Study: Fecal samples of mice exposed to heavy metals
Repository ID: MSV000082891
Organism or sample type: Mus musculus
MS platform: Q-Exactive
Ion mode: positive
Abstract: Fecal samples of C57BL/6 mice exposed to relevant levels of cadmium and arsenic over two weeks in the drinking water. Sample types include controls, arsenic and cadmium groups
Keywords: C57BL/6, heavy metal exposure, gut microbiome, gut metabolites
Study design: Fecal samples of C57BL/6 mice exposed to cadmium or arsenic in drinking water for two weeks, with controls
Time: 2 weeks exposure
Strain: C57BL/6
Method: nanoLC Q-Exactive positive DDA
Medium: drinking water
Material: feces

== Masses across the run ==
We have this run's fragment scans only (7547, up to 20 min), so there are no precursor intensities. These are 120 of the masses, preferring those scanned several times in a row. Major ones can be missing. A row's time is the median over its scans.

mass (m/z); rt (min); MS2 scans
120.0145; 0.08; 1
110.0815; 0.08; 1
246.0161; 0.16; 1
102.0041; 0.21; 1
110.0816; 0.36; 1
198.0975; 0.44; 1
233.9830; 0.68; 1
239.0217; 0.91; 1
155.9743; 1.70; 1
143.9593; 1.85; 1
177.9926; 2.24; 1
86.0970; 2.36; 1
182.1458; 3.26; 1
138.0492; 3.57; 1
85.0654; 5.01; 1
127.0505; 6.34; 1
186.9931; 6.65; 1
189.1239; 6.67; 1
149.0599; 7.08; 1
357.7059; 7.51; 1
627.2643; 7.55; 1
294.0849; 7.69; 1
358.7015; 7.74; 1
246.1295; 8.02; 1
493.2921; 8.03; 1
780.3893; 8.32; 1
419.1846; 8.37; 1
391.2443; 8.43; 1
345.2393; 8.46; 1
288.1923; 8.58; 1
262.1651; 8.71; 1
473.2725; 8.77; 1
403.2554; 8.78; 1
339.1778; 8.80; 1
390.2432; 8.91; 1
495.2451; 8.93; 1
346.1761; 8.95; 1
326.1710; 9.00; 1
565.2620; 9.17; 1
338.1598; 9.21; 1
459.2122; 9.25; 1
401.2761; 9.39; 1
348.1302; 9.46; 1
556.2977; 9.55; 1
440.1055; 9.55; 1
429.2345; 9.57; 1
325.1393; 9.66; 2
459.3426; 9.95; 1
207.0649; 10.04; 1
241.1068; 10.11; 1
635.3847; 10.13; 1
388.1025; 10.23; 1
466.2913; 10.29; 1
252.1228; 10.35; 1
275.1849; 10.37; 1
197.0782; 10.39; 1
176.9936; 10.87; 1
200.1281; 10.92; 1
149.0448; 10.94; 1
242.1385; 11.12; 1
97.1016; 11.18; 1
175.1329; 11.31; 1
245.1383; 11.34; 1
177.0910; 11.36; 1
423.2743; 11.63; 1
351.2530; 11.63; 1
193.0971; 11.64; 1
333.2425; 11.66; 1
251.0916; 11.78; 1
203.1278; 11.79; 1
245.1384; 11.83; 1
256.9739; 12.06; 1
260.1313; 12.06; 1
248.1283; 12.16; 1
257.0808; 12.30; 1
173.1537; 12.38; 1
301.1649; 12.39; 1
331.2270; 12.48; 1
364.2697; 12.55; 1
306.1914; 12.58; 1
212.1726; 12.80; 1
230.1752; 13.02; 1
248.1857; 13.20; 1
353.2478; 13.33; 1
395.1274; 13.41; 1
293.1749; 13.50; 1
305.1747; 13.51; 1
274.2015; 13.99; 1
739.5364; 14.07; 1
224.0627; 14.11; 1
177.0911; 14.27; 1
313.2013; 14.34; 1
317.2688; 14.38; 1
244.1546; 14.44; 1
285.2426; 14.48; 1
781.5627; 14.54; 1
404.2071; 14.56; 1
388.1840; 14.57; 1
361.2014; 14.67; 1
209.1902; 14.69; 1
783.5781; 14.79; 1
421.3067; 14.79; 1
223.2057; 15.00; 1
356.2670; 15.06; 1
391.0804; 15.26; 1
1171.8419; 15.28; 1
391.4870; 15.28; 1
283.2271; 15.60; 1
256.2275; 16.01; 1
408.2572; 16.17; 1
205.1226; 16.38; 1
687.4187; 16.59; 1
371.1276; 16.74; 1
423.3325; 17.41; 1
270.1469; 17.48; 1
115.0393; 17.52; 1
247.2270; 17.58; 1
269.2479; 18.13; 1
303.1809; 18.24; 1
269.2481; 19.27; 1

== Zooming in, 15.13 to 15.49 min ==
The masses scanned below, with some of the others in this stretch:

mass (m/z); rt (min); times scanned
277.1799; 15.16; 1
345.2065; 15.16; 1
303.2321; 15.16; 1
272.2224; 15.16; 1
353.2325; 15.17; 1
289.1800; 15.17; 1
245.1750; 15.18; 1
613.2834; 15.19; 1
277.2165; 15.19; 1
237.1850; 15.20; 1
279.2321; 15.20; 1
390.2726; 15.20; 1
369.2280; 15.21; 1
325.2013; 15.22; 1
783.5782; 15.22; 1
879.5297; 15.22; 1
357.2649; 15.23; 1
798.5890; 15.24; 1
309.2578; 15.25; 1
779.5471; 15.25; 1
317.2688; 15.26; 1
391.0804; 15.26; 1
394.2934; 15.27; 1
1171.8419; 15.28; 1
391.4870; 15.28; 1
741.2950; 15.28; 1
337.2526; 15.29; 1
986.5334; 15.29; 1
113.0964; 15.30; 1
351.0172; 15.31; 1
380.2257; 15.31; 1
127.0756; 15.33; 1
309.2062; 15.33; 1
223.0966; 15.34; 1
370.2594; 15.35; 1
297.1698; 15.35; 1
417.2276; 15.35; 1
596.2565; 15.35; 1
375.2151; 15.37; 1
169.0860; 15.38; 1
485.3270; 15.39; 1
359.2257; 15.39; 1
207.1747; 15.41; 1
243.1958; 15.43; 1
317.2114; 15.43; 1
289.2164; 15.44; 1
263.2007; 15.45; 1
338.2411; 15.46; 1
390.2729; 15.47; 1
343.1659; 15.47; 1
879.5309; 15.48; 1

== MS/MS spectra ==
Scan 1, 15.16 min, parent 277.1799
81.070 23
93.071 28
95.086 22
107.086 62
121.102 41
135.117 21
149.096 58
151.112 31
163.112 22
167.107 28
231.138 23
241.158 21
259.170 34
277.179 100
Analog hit: Nootkatone | C=C(C)C1CCC2=CC(=O)CC(C)C2(C)C1 | [M+H]+ | delta +58.0055 | +C2H2O2. Formula C17H24O3, [M+H]+. The formula is firmer than the structure.
Peaks: 277.179 C17H25O3+ (precursor); 259.170 C17H23O2+ (loss of H2O); 231.138 C15H19O2+ (loss of C2H6O); 167.107 C10H15O2+; 163.112 C11H15O+; 151.112 C10H15O+; 149.096 C10H13O+; 135.117 C10H15+; 121.102 C9H13+; 107.086 C8H11+; 95.086 C7H11+; 93.071 C7H9+; 81.070 C6H9+

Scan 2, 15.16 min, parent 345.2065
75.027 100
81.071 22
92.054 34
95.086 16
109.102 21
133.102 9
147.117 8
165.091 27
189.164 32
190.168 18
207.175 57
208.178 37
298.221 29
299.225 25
Ion formula probably C21H29O4+. Much of the strong signal is not assigned to this ion.

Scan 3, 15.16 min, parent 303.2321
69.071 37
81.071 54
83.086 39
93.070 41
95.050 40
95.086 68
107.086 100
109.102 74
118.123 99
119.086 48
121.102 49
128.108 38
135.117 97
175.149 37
Small ions: 135.117 C10H15+, 121.102 C9H13+, 119.086 C9H11+, 109.102 C8H13+, 107.086 C8H11+, 95.086 C7H11+, 95.050 C6H7O+, 93.070 C7H9+, 83.086 C6H11+, 81.071 C6H9+, 69.071 C5H9+.

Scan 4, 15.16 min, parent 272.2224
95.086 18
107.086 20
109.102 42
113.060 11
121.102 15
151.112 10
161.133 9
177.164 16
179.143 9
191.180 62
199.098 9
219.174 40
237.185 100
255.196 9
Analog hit: ilicic acid | C=C(C(=O)O)C1CCC2(C)CCCC(C)(O)C2C1 | [M+NH4]+ | delta +2.0157 | +H2. Formula C15H26O3, [M+NH4]+. The scaffold is a hypothesis.
Peaks: 237.185 C15H25O2+ (loss of H2O + NH3); 219.174 C15H23O+ (loss of 2 H2O + NH3); 191.180 C14H23+; 161.133 C12H17+; 121.102 C9H13+; 109.102 C8H13+; 107.086 C8H11+; 95.086 C7H11+

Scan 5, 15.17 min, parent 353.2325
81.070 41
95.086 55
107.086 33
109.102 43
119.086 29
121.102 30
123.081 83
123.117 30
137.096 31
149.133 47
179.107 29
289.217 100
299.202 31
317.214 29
Likely formula C20H32O5 ([M+H]+, ion C20H33O5+). Estimated probability 0.90.
Peaks: 317.214 C20H29O3+ (loss of 2 H2O); 299.202 C20H27O2+ (loss of 3 H2O); 289.217 C19H29O2+ (loss of CH2O2 + H2O); 179.107 C11H15O2+; 149.133 C11H17+; 137.096 C9H13O+; 123.117 C9H15+; 123.081 C8H11O+; 121.102 C9H13+; 119.086 C9H11+; 109.102 C8H13+; 107.086 C8H11+; 95.086 C7H11+; 81.070 C6H9+

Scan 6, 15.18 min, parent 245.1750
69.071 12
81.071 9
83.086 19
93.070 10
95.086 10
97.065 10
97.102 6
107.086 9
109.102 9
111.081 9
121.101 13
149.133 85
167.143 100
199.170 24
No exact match. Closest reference: Dodecanedioic acid, O=C(O)CCCCCCCCCCC(=O)O ([M+H]+ 231.1591), shifted by +14.0157 (+CH2). That gives C13H24O4 ([M+H]+). Probably one more CH2 (methylated form or homolog); the site is not known. Treat the relationship as a lead only.
Peaks: 199.170 C12H23O2+ (loss of CH2O2); 167.143 C11H19O+ (loss of C2H6O3); 149.133 C11H17+; 121.101 C9H13+; 111.081 C7H11O+; 109.102 C8H13+; 107.086 C8H11+; 97.102 C7H13+; 97.065 C6H9O+; 95.086 C7H11+; 93.070 C7H9+; 83.086 C6H11+; 81.071 C6H9+; 69.071 C5H9+

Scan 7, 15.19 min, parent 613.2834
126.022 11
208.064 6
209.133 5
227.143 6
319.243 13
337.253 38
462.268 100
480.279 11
Tentatively 3-Sulfocholyltaurine, CC(CCC(=O)NCCS(=O)(=O)O)C1CCC2C3C(O)CC4CC(OS(=O)(=O)O)CCC4(C)C3CC(O)C12C or a related isomer (C26H45NO10S2, [M+NH4]+). Estimated probability 0.53. Class: Steroids and steroid derivatives.
Ranked candidates for C26H45NO10S2 [M+NH4]+: 3-Sulfocholyltaurine, CC(CCC(=O)NCCS(=O)(=O)O)C1CCC2C3C(O)CC4CC(OS(=O)(=O)O)CCC4(C)C3CC(O)C12C, p=29%; CC(CCC(=O)NCCS(=O)(=O)O)C1CCC2C3C(OS(=O)(=O)O)CC4CC(O)CCC4(C)C3CC(O)C12C, p=10%; something else, p=61%
Peaks: 227.143 C16H19O+; 208.064 C7H14NO4S+; 126.022 C2H8NO3S+

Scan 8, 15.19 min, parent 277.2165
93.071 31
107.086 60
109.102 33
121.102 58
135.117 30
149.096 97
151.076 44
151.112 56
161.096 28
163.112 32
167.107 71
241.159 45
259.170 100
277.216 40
Composition C18H29O2+; not identified further. Estimated probability 1.00.
Peaks: 277.216 C18H29O2+ (precursor); 167.107 C10H15O2+; 163.112 C11H15O+; 161.096 C11H13O+; 151.112 C10H15O+; 151.076 C9H11O2+; 149.096 C10H13O+; 135.117 C10H15+; 121.102 C9H13+; 109.102 C8H13+; 107.086 C8H11+; 93.071 C7H9+

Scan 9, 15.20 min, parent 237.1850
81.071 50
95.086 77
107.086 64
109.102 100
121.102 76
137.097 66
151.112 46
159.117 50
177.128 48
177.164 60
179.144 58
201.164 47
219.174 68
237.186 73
Composition C15H25O2+; not identified further. Estimated probability 0.99.
Peaks: 237.186 C15H25O2+ (precursor); 219.174 C15H23O+ (loss of H2O); 201.164 C15H21+ (loss of 2 H2O); 179.144 C12H19O+ (loss of C3H6O); 177.164 C13H21+ (loss of C2H4O2); 177.128 C12H17O+ (loss of C3H8O); 159.117 C12H15+; 151.112 C10H15O+ (loss of C5H10O); 137.097 C9H13O+; 121.102 C9H13+; 109.102 C8H13+; 107.086 C8H11+; 95.086 C7H11+; 81.071 C6H9+

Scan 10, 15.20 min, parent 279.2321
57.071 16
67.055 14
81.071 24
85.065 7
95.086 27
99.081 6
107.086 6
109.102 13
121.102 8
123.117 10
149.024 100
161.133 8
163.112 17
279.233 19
Composition C18H31O2+; not identified further. Estimated probability 1.00.
Peaks: 279.233 C18H31O2+ (precursor); 163.112 C11H15O+; 161.133 C12H17+; 123.117 C9H15+; 121.102 C9H13+; 109.102 C8H13+; 107.086 C8H11+; 99.081 C6H11O+; 95.086 C7H11+; 85.065 C5H9O+; 81.071 C6H9+; 67.055 C5H7+; 57.071 C4H9+

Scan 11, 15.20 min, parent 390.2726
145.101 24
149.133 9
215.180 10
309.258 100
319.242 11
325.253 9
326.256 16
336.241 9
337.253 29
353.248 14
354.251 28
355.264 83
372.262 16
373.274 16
Ion formula probably C24H37O4+. What was isolated is the M+1 isotope of that ion.

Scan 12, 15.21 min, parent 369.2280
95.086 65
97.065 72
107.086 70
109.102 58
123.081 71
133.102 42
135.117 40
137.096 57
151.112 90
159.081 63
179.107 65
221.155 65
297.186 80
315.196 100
Likely formula C20H32O6 ([M+H]+, ion C20H33O6+). Estimated probability 0.89.
Peaks: 315.196 C20H27O3+ (loss of 3 H2O); 297.186 C20H25O2+; 221.155 C14H21O2+; 179.107 C11H15O2+; 159.081 C11H11O+; 151.112 C10H15O+; 137.096 C9H13O+; 135.117 C10H15+; 133.102 C10H13+; 123.081 C8H11O+; 109.102 C8H13+; 107.086 C8H11+; 97.065 C6H9O+; 95.086 C7H11+

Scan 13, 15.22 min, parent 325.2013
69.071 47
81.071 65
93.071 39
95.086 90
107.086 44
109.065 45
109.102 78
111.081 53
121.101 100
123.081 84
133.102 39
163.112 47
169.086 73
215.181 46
Likely formula C18H28O5 ([M+H]+, ion C18H29O5+). Estimated probability 0.79.
Peaks: 215.181 C16H23+; 169.086 C9H13O3+; 163.112 C11H15O+; 133.102 C10H13+; 123.081 C8H11O+; 121.101 C9H13+; 111.081 C7H11O+; 109.102 C8H13+; 109.065 C7H9O+; 107.086 C8H11+; 95.086 C7H11+; 93.071 C7H9+; 81.071 C6H9+; 69.071 C5H9+

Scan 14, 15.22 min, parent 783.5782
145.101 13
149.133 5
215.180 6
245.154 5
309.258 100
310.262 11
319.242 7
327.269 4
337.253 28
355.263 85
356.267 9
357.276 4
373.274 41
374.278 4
Ion formula probably C48H79O8+. This spectrum alone may not be enough to confirm it. Estimated probability 0.63.
Ranked candidates for C48H78O8 [M+H]+: CC(CCC(=O)O)C1CCC2C3C(O)CC4CC(OC(=O)CCC(C)C5CCC6C7C(O)CC8CC(O)CCC8(C)C7CC(O)C56C)CCC4(C)C3CCC12C, p=20%; CC(CCC(=O)OC1CCC2(C)C(C1)CC(O)C1C2CC(O)C2(C)C(C(C)CCC(=O)O)CCC12)C1CCC2C3CCC4CC(O)CCC4(C)C3CC(O)C12C, p=5%; CC(CCC(=O)OC1CCC2(C)C(C1)CC(O)C1C2CC(O)C2(C)C(C(C)CCC(=O)O)CCC12)C1CCC2C3C(O)CC4CC(O)CCC4(C)C3CCC12C, p=4%; something else, p=71%
Peaks: 373.274 C24H37O3+; 355.263 C24H35O2+; 337.253 C24H33O+; 327.269 C23H35O+; 319.242 C24H31+; 309.258 C23H33+; 245.154 C16H21O2+; 215.180 C16H23+; 149.133 C11H17+; 145.101 C11H13+

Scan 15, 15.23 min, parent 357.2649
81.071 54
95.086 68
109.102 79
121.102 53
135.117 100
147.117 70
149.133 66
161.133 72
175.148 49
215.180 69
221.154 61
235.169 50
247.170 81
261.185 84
Likely formula C20H36O5 ([M+H]+, ion C20H37O5+). A better scan would help confirm this. Estimated probability 0.88.
Peaks: 261.185 C17H25O2+; 175.148 C13H19+; 161.133 C12H17+; 149.133 C11H17+; 147.117 C11H15+; 135.117 C10H15+; 121.102 C9H13+; 109.102 C8H13+; 95.086 C7H11+; 81.071 C6H9+

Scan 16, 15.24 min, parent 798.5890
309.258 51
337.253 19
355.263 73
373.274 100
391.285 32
Likely 12-Ketolithocholic acid, CC(CCC(=O)O)C1CCC2C3CCC4CC(O)CCC4(C)C3CC(=O)C12C or a close isomer (C24H38O4, [2M+NH4]+). This ion alone may not settle the call. Estimated probability 0.77.
Peaks: 391.285 C24H39O4+; 373.274 C24H37O3+; 355.263 C24H35O2+; 337.253 C24H33O+; 309.258 C23H33+

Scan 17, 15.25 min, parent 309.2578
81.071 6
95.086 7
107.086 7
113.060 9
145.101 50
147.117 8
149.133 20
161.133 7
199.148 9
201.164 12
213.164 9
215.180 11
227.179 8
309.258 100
Composition C23H33+; not identified further. May be an in-source fragment. Estimated probability 0.95.
Peaks: 309.258 C23H33+ (precursor); 227.179 C17H23+ (loss of C6H10); 215.180 C16H23+ (loss of C7H10); 213.164 C16H21+ (loss of C7H12); 201.164 C15H21+; 199.148 C15H19+; 161.133 C12H17+; 149.133 C11H17+; 147.117 C11H15+; 145.101 C11H13+; 107.086 C8H11+; 95.086 C7H11+; 81.071 C6H9+

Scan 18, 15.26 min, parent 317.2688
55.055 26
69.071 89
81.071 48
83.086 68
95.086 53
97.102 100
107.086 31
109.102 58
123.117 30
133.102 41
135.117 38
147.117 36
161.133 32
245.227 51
Likely 9,10-Dihydroxystearic acid, CCCCCCCCC(O)C(O)CCCCCCCC(=O)O or a close isomer (C18H36O4, [M+H]+). Estimated probability 0.83.
Peaks: 245.227 C18H29+; 161.133 C12H17+; 147.117 C11H15+; 135.117 C10H15+; 133.102 C10H13+; 123.117 C9H15+; 109.102 C8H13+; 107.086 C8H11+; 97.102 C7H13+; 95.086 C7H11+; 83.086 C6H11+; 81.071 C6H9+; 69.071 C5H9+; 55.055 C4H7+

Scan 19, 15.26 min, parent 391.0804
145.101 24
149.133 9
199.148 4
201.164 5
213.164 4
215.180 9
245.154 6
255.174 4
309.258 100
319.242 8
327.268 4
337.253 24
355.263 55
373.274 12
Small ions: 149.133 C11H17+, 145.101 C11H13+.

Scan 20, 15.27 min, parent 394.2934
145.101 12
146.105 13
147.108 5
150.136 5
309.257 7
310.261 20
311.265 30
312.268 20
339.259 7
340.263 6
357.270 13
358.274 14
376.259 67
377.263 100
Mass differences fit 2 H2O to 358.274. Small ions: 145.101 C11H13+.

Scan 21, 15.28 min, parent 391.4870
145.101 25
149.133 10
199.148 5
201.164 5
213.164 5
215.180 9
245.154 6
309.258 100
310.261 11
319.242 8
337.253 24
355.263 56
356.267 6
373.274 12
Small ions: 149.133 C11H17+, 145.101 C11H13+.

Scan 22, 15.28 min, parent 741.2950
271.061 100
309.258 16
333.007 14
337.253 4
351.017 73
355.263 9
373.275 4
Formula candidates: C33H50NaO17+ 0.43; C30H49N2O19+ 0.09.

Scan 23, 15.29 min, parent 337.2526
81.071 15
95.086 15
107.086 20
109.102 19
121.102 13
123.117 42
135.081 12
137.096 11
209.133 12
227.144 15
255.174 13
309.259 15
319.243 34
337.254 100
Ion formula probably C24H33O+. May be an in-source fragment. Estimated probability 0.57.
Peaks: 337.254 C24H33O+ (precursor); 319.243 C24H31+ (loss of H2O); 309.259 C23H33+ (loss of CO); 255.174 C18H23O+ (loss of C6H10); 227.144 C16H19O+; 209.133 C16H17+; 137.096 C9H13O+; 135.081 C9H11O+; 123.117 C9H15+; 121.102 C9H13+; 109.102 C8H13+; 107.086 C8H11+; 95.086 C7H11+; 81.071 C6H9+

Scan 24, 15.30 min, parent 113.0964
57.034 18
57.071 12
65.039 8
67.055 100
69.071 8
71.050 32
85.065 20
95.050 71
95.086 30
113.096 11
Composition C7H13O+; not identified further. Estimated probability 1.00.
Peaks: 113.096 C7H13O+ (precursor); 95.086 C7H11+ (loss of H2O); 85.065 C5H9O+ (loss of C2H4); 71.050 C4H7O+ (loss of C3H6); 69.071 C5H9+ (loss of C2H4O); 67.055 C5H7+ (loss of C2H6O); 65.039 C5H5+; 57.071 C4H9+ (loss of C3H4O); 57.034 C3H5O+ (loss of C4H8)

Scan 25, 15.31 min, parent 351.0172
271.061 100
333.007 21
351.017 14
Composition C15H11O8S+; not identified further. Estimated probability 0.96.
Peaks: 351.017 C15H11O8S+ (precursor); 333.007 C15H9O7S+ (loss of H2O); 271.061 C15H11O5+ (loss of SO3)

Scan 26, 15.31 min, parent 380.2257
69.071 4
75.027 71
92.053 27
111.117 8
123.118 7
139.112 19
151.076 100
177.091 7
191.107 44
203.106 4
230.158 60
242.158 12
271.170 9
Likely formula C21H33NO3S ([M+H]+, ion C21H34NO3S+). Estimated probability 0.99.
Ranked candidates for C21H33NO3S [M+H]+: CSCCNC(=O)C(C)CCCC1(C)CCc2cc(O)c(C)c(C)c2O1 (in silico), p=21%; something else, p=79%
Peaks: 271.170 C18H23O2+; 242.158 C13H24NOS+; 230.158 C12H24NOS+; 203.106 C13H15O2+; 191.107 C12H15O2+; 177.091 C11H13O2+; 151.076 C9H11O2+; 139.112 C9H15O+; 123.118 C9H15+; 111.117 C8H15+; 92.053 C3H10NS+; 75.027 C3H7S+; 69.071 C5H9+

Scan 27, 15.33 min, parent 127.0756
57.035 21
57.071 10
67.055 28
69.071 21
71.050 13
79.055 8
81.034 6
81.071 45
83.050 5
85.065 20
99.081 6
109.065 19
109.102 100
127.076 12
Likely formula C7H10O2 ([M+H]+, ion C7H11O2+). Estimated probability 0.88.
Peaks: 127.076 C7H11O2+ (precursor); 109.065 C7H9O+ (loss of H2O); 99.081 C6H11O+ (loss of CO); 85.065 C5H9O+ (loss of C2H2O); 83.050 C5H7O+ (loss of C2H4O); 81.071 C6H9+ (loss of CH2O2); 81.034 C5H5O+ (loss of C2H6O); 79.055 C6H7+ (loss of CH4O2); 71.050 C4H7O+ (loss of C3H4O); 69.071 C5H9+ (loss of C2H2O2); 67.055 C5H7+ (loss of C2H4O2); 57.071 C4H9+ (loss of C3H2O2); 57.035 C3H5O+ (loss of C4H6O)

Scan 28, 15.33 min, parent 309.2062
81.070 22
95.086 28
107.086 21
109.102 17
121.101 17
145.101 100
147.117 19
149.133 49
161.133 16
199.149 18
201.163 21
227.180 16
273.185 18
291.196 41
Composition C18H29O4+; not identified further. A better scan would help confirm this. Estimated probability 0.97.
Peaks: 291.196 C18H27O3+ (loss of H2O); 273.185 C18H25O2+ (loss of 2 H2O); 227.180 C17H23+; 199.149 C15H19+; 161.133 C12H17+; 149.133 C11H17+; 147.117 C11H15+; 145.101 C11H13+; 121.101 C9H13+; 109.102 C8H13+; 107.086 C8H11+; 95.086 C7H11+; 81.070 C6H9+

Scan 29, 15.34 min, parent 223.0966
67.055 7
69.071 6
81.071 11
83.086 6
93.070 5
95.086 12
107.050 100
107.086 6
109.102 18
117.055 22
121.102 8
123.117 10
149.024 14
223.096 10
Likely formula C12H14O4 ([M+H]+, ion C12H15O4+). Estimated probability 0.89.
Peaks: 223.096 C12H15O4+ (precursor); 149.024 C8H5O3+ (loss of C4H10O); 123.117 C9H15+ (loss of C3O4); 121.102 C9H13+; 117.055 C5H9O3+; 109.102 C8H13+; 107.086 C8H11+; 107.050 C7H7O+; 95.086 C7H11+; 93.070 C7H9+; 83.086 C6H11+; 81.071 C6H9+; 69.071 C5H9+; 67.055 C5H7+

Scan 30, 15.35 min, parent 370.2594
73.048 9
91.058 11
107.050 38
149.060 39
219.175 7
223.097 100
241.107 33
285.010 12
Composition C20H36NO5+; not identified further. A better scan would help confirm this. Much of the strong signal is not assigned to this ion.

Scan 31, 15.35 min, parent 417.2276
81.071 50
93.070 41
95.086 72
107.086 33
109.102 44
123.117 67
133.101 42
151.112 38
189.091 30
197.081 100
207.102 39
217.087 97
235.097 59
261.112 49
Ion formula probably C24H33O6+. Estimated probability 0.81.
Peaks: 261.112 C15H17O4+; 235.097 C13H15O4+; 217.087 C13H13O3+; 207.102 C12H15O3+; 197.081 C10H13O4+; 189.091 C12H13O2+; 151.112 C10H15O+; 133.101 C10H13+; 123.117 C9H15+; 109.102 C8H13+; 107.086 C8H11+; 95.086 C7H11+; 93.070 C7H9+; 81.071 C6H9+

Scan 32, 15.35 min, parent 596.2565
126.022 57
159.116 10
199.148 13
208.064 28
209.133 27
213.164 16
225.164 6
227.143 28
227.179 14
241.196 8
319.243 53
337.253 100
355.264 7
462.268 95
Tentatively 3-Sulfocholyltaurine, CC(CCC(=O)NCCS(=O)(=O)O)C1CCC2C3C(O)CC4CC(OS(=O)(=O)O)CCC4(C)C3CC(O)C12C or a related isomer (C26H45NO10S2, [M+H]+). Estimated probability 0.52.
Ranked candidates for C26H45NO10S2 [M+H]+: 3-Sulfocholyltaurine, CC(CCC(=O)NCCS(=O)(=O)O)C1CCC2C3C(O)CC4CC(OS(=O)(=O)O)CCC4(C)C3CC(O)C12C, p=40%; CC(CCC(=O)NCCS(=O)(=O)O)C1CCC2C3C(OS(=O)(=O)O)CC4CC(O)CCC4(C)C3CC(O)C12C, p=13%; CC(CCC(=O)NCCS(=O)(=O)O)C1CCC2C3C(OS(=O)(=O)O)C(O)C4CC(O)CCC4(C)C3CCC12C, p=6%; something else, p=41%
Peaks: 355.264 C24H35O2+; 337.253 C24H33O+; 319.243 C24H31+; 241.196 C18H25+; 227.143 C16H19O+; 225.164 C17H21+; 213.164 C16H21+; 209.133 C16H17+; 208.064 C7H14NO4S+; 199.148 C15H19+; 159.116 C12H15+; 126.022 C2H8NO3S+

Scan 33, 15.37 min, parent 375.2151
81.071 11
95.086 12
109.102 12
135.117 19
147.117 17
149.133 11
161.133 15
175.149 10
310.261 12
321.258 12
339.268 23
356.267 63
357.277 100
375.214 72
Ion formula probably C20H32NaO5+. This ion alone may not settle the call. Much of the strong signal is not assigned to this ion.

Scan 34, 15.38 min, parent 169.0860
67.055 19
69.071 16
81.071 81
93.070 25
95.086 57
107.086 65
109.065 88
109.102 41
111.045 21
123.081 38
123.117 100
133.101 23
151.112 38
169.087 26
Likely formula C9H12O3 ([M+H]+, ion C9H13O3+). Estimated probability 0.78.
Peaks: 169.087 C9H13O3+ (precursor); 123.081 C8H11O+ (loss of CH2O2); 111.045 C6H7O2+ (loss of C3H6O); 109.065 C7H9O+ (loss of C2H4O2); 107.086 C8H11+ (loss of CH2O3); 95.086 C7H11+ (loss of C2H2O3); 93.070 C7H9+ (loss of C2H4O3); 81.071 C6H9+ (loss of C3H4O3); 69.071 C5H9+; 67.055 C5H7+

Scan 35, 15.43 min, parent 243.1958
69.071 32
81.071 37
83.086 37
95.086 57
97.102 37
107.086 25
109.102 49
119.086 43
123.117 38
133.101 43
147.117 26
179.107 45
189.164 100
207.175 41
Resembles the [M+H]+ spectrum of 12-Hydroxy lauric acid (O=C(O)CCCCCCCCCCCO, m/z 217.1798); the precursor differs by +C2H2. That gives C14H26O3 ([M+H]+). The link is tentative.
Peaks: 207.175 C14H23O+ (loss of 2 H2O); 189.164 C14H21+ (loss of 3 H2O); 147.117 C11H15+; 133.101 C10H13+; 123.117 C9H15+; 119.086 C9H11+; 109.102 C8H13+; 107.086 C8H11+; 97.102 C7H13+; 95.086 C7H11+; 83.086 C6H11+; 81.071 C6H9+; 69.071 C5H9+

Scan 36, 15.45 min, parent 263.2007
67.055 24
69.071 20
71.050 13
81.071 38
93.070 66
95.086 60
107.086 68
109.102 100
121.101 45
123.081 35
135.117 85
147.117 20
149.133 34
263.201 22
A weak lead: FA 17:3;O, C17H28O3, [M+H-H2O]+. Estimated probability 0.55.
Peaks: 263.201 C17H27O2+ (precursor); 149.133 C11H17+; 147.117 C11H15+; 135.117 C10H15+; 123.081 C8H11O+; 121.101 C9H13+; 109.102 C8H13+; 107.086 C8H11+; 95.086 C7H11+; 93.070 C7H9+; 81.071 C6H9+; 71.050 C4H7O+; 69.071 C5H9+; 67.055 C5H7+

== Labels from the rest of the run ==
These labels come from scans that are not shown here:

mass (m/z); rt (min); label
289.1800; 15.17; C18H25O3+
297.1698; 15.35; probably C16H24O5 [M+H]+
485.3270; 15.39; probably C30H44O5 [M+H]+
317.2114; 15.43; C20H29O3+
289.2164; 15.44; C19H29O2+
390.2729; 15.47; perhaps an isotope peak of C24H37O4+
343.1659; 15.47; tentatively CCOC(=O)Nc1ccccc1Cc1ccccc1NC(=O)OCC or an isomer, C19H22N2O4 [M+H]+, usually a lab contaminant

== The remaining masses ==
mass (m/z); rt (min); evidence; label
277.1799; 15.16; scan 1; probably C17H24O3 [M+H]+
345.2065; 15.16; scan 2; tentatively C21H29O4+ (the spectrum may be mixed)
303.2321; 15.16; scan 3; unknown
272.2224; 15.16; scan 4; probably C15H26O3 [M+NH4]+
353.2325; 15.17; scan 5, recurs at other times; probably C20H32O5 [M+H]+ (perhaps background, or a peak's tail)
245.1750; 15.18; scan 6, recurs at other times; probably C13H24O4 [M+H]+ (perhaps background, or a peak's tail)
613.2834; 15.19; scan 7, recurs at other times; tentatively 3-Sulfocholyltaurine or an isomer, C26H45NO10S2 [M+NH4]+ (perhaps background, or a peak's tail)
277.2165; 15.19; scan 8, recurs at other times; C18H29O2+ (perhaps background, or a peak's tail)
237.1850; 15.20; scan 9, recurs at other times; C15H25O2+ (perhaps background, or a peak's tail)
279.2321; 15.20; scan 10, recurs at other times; C18H31O2+ (perhaps background, or a peak's tail)
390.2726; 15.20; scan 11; perhaps an isotope peak of C24H37O4+
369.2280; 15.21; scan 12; probably C20H32O6 [M+H]+
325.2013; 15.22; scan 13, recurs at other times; probably C18H28O5 [M+H]+ (perhaps background, or a peak's tail)
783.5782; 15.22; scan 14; tentatively C48H79O8+
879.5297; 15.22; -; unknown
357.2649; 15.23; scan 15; probably C20H36O5 [M+H]+
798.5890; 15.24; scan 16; likely 12-Ketolithocholic acid or an isomer, C24H38O4 [2M+NH4]+
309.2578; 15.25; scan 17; probably C23H33+
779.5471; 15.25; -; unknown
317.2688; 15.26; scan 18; likely 9,10-Dihydroxystearic acid or an isomer, C18H36O4 [M+H]+
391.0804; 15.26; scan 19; unknown
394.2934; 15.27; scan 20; unknown
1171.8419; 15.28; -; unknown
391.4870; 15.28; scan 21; unknown
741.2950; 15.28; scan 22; unknown
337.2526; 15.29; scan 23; tentatively C24H33O+
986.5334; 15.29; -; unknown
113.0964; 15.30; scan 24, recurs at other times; C7H13O+ (perhaps background, or a peak's tail)
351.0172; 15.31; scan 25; C15H11O8S+
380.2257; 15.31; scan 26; probably C21H33NO3S [M+H]+
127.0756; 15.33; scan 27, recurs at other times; probably C7H10O2 [M+H]+ (perhaps background, or a peak's tail)
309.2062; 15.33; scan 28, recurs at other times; probably C18H29O4+ (perhaps background, or a peak's tail)
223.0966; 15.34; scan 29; probably C12H14O4 [M+H]+
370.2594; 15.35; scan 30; probably C20H36NO5+ (the spectrum may be mixed)
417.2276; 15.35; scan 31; tentatively C24H33O6+
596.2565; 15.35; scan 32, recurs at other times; tentatively 3-Sulfocholyltaurine or an isomer, C26H45NO10S2 [M+H]+ (perhaps background, or a peak's tail)
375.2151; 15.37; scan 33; tentatively C20H32NaO5+ (the spectrum may be mixed)
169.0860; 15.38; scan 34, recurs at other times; probably C9H12O3 [M+H]+ (perhaps background, or a peak's tail)
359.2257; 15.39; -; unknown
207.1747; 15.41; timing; probably [M+H-2H2O]+ of the molecule that gives 243.1958 (C14H26O3)
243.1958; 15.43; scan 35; probably C14H26O3 [M+H]+
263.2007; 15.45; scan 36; tentatively FA 17:3;O, C17H28O3 [M+H-H2O]+
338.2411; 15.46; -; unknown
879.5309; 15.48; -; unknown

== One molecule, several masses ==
- At 15.43 min, 2 masses probably come from one molecule, C14H26O3: 243.1958 [M+H]+ and 207.1747 [M+H-2H2O]+.